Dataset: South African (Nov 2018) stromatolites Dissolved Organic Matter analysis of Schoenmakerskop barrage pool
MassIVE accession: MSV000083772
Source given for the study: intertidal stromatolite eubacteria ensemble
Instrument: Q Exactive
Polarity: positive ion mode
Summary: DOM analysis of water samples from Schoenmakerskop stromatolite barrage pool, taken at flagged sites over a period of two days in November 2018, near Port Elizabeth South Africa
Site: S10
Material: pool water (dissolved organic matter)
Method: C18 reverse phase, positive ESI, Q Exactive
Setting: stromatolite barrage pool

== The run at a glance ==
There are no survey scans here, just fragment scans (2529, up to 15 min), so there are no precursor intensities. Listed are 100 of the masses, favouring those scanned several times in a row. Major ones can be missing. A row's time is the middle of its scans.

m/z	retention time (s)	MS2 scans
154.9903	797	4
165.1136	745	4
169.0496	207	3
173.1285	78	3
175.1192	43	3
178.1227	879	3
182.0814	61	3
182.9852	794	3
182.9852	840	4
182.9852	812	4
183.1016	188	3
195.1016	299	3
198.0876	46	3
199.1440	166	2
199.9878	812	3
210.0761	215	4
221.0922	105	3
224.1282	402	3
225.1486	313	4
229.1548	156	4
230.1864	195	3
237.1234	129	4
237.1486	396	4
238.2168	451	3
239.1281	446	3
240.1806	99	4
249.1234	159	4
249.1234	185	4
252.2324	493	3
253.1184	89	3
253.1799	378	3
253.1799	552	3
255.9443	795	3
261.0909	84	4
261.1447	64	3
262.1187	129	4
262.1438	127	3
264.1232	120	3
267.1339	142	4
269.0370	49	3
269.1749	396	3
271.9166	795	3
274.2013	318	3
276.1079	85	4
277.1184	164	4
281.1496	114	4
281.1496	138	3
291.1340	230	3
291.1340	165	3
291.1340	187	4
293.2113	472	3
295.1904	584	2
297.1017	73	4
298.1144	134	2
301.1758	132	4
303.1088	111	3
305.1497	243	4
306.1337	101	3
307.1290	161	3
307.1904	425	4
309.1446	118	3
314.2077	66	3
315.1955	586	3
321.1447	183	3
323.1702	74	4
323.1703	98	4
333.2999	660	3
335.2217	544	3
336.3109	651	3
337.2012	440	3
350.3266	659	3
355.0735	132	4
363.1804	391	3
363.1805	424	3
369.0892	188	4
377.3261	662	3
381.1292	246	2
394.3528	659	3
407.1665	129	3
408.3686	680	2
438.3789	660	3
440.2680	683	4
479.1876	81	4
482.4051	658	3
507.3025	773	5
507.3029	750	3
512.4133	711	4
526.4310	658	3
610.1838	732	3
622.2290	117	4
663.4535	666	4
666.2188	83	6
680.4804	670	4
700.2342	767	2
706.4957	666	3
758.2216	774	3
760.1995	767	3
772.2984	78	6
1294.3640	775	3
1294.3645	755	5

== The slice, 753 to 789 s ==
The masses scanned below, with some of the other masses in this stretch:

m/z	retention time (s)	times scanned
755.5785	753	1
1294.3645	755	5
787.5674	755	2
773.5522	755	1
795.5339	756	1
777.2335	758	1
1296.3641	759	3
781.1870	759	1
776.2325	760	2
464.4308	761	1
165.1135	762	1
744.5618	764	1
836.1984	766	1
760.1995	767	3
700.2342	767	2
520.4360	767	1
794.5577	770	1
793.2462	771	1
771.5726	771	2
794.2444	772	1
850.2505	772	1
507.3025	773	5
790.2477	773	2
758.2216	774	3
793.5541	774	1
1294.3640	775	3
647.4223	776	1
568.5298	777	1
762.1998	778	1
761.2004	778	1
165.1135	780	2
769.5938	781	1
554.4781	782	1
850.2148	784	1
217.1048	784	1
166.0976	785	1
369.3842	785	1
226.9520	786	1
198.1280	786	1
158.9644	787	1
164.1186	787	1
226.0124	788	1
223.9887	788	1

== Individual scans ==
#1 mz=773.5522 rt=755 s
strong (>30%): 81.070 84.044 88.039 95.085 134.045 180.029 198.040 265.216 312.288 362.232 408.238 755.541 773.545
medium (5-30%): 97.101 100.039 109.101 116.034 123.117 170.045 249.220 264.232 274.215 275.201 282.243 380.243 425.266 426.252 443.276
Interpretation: Neutral losses: H2O to 755.541. Small ions: 170.045 C7H8NO4+, 123.117 C9H15+, 116.034 C4H6NO3+, 109.101 C8H13+, 100.039 C4H6NO2+, 97.101 C7H13+, 95.085 C7H11+, 88.039 C3H6NO2+, 84.044 C4H6NO+, 81.070 C6H9+.

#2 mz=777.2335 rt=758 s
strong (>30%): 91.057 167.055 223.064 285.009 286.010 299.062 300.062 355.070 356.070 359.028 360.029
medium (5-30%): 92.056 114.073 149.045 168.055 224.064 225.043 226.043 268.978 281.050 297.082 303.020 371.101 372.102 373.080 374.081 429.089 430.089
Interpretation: Reads as siloxane background ion. Estimated probability 0.95.

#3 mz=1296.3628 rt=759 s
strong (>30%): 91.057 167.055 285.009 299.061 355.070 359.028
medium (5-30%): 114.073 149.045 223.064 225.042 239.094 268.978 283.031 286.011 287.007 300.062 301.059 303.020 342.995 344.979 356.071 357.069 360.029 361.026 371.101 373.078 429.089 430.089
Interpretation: Reads as siloxane background ion. Estimated probability 0.95.

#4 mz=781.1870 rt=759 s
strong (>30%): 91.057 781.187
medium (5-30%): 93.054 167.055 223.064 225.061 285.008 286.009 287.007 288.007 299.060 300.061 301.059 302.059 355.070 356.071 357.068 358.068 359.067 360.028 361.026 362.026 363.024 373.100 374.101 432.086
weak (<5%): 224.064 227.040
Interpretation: Small ions: 93.054 C3H9O3+.

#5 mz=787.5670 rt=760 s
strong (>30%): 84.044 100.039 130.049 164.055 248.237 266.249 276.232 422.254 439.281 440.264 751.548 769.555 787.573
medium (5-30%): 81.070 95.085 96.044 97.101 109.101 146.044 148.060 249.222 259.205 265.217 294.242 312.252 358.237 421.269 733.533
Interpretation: Neutral losses: H2O to 769.555, 3 H2O to 733.533. Small ions: 148.060 C5H10NO4+, 146.044 C5H8NO4+, 130.049 C5H8NO3+, 109.101 C8H13+, 100.039 C4H6NO2+, 97.101 C7H13+, 96.044 C5H6NO+, 95.085 C7H11+, 84.044 C4H6NO+, 81.070 C6H9+.

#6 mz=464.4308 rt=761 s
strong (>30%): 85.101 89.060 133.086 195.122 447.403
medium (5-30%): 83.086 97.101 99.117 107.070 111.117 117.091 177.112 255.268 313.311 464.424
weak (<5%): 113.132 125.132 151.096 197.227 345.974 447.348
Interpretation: [M+NH4]+ of C26H54O5; a weak lead is 2-[2-[2-(2-octadecoxyethoxy)ethoxy]ethoxy]ethanol, CCCCCCCCCCCCCCCCCCOCCOCCOCCOCCO or something close to it. Estimated probability 0.68.
Peak formulas, by exact mass: 83.086 C6H11+ | 85.101 C6H13+ | 97.101 C7H13+ | 99.117 C7H15+ | 107.070 C4H11O3+ | 111.117 C8H15+ | 113.132 C8H17+ | 117.091 C6H13O2+ | 125.132 C9H17+ | 151.096 C6H15O4+ | 195.122 C8H19O5+ | 255.268 C17H35O+ | 447.403 C26H55O5+

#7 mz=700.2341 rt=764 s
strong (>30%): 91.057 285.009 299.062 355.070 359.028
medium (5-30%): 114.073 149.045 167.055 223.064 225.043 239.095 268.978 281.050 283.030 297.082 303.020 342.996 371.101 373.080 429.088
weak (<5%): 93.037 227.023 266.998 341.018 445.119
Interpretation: Reads as siloxane background ion. Estimated probability 0.95.

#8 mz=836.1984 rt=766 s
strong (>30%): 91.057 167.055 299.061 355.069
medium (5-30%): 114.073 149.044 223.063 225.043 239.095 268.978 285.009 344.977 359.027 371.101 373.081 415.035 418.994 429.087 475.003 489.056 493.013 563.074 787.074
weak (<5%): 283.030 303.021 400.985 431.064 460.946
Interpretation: Reads as siloxane background ion. Estimated probability 0.95.

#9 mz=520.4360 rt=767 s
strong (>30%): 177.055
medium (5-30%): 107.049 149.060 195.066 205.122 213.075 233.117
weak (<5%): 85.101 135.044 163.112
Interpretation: Ion C32H58NO4+, likely [M+NH4]+ of C32H54O4; structure open. Estimated probability 0.93.
Peak formulas, by exact mass: 107.049 C7H7O+ | 135.044 C8H7O2+ | 149.060 C9H9O2+ | 177.055 C10H9O3+ | 195.066 C10H11O4+ | 205.122 C13H17O2+ | 233.117 C14H17O3+

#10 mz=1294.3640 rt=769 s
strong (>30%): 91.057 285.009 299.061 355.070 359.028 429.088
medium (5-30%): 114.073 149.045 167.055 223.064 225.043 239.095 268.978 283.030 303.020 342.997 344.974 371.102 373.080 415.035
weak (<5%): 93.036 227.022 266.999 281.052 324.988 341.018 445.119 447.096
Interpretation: Reads as siloxane background ion. Estimated probability 0.95.

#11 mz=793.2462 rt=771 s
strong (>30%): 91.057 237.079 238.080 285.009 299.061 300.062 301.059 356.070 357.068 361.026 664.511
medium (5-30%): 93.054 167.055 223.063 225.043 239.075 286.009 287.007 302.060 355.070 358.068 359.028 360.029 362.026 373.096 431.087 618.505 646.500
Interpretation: Small ions: 93.054 C3H9O3+.

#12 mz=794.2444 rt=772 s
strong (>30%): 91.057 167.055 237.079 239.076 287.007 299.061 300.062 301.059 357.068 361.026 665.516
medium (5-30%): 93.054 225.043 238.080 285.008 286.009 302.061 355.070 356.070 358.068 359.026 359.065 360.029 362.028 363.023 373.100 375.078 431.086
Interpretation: Small ions: 93.054 C3H9O3+.

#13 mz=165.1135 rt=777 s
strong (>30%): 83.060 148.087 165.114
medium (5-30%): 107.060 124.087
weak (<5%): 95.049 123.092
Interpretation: Composition C8H13N4+; not identified further. Estimated probability 1.00.
Peak formulas, by exact mass: 83.060 C4H7N2+ | 107.060 C6H7N2+ | 123.092 C7H11N2+ | 124.087 C6H10N3+ | 148.087 C8H10N3+ | 165.114 C8H13N4+ (precursor)

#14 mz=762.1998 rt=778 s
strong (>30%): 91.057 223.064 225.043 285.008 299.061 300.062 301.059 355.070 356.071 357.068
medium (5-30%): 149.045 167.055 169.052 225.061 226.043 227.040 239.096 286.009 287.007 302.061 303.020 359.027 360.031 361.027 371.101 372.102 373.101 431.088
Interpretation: No annotation.

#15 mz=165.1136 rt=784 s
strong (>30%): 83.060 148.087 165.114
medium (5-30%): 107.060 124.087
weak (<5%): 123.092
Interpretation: Composition C8H13N4+; not identified further. Estimated probability 1.00.
Peak formulas, by exact mass: 83.060 C4H7N2+ | 107.060 C6H7N2+ | 123.092 C7H11N2+ | 124.087 C6H10N3+ | 148.087 C8H10N3+ | 165.114 C8H13N4+ (precursor)

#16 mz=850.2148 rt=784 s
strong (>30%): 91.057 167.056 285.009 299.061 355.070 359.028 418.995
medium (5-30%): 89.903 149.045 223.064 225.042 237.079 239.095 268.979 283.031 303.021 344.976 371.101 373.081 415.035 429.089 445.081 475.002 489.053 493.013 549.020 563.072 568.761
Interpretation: Reads as siloxane background ion. Estimated probability 0.95.

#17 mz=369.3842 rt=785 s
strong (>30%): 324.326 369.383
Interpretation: [M+H]+ of C23H48N2O; probably Stearamidopropyl dimethylamine, CCCCCCCCCCCCCCCCCC(=O)NCCCN(C)C or a near isomer. Estimated probability 0.81. Class: Fatty Acyls.
Peak formulas, by exact mass: 324.326 C21H42NO+ | 369.383 C23H49N2O+ (precursor)

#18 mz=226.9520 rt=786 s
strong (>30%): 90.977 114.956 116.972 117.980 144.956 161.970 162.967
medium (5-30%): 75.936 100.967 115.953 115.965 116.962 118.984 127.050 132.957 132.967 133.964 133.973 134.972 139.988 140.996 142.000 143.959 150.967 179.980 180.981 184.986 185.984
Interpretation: Reads as salt cluster ion. Estimated probability 0.80.

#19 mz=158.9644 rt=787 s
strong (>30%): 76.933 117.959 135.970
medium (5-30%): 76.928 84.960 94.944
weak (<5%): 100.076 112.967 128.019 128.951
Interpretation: Reads as salt cluster ion. Estimated probability 0.80.

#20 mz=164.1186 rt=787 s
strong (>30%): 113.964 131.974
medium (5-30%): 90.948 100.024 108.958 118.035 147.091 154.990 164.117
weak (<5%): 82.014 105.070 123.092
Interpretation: Best ion formula, uncertain: C9H14N3+. This scan alone may not settle the call. Much of the strong signal is not assigned to this ion.

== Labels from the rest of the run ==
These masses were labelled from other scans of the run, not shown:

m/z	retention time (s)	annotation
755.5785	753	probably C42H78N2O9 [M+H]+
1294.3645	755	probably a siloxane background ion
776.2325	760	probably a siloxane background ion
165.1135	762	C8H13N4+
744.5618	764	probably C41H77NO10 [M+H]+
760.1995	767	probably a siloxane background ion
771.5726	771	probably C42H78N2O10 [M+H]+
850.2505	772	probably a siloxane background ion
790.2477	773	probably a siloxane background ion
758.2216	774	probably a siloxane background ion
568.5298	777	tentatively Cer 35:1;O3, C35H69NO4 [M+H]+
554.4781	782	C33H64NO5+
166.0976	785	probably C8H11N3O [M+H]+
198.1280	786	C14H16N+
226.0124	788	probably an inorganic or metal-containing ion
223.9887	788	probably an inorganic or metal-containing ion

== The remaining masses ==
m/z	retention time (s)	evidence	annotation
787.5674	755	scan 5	no label
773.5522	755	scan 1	no label
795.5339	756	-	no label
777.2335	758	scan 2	probably a siloxane background ion
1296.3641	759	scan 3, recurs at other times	probably a siloxane background ion (perhaps background, or a peak's tail)
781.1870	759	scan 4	no label
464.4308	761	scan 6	tentatively 2-[2-[2-(2-octadecoxyethoxy)ethoxy]ethoxy]ethanol or an isomer, C26H54O5 [M+NH4]+, usually a lab contaminant
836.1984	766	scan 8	probably a siloxane background ion
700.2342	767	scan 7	probably a siloxane background ion
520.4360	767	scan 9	probably C32H54O4 [M+NH4]+
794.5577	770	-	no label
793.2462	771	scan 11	no label
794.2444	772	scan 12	no label
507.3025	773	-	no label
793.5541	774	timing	probably [M+Na]+ of the molecule that gives 771.5726 (C42H78N2O10)
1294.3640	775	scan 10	probably a siloxane background ion
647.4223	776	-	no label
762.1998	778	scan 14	no label
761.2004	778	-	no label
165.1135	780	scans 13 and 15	C8H13N4+
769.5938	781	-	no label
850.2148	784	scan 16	probably a siloxane background ion
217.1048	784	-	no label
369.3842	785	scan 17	likely Stearamidopropyl dimethylamine or an isomer, C23H48N2O [M+H]+, usually a lab contaminant
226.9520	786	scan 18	probably a salt cluster ion
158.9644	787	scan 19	probably a salt cluster ion
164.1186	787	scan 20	tentatively C9H14N3+ (the spectrum may be mixed)

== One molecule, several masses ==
- At 771 s, 2 masses probably come from one molecule, C42H78N2O10: 771.5726 [M+H]+ and 793.5541 [M+Na]+.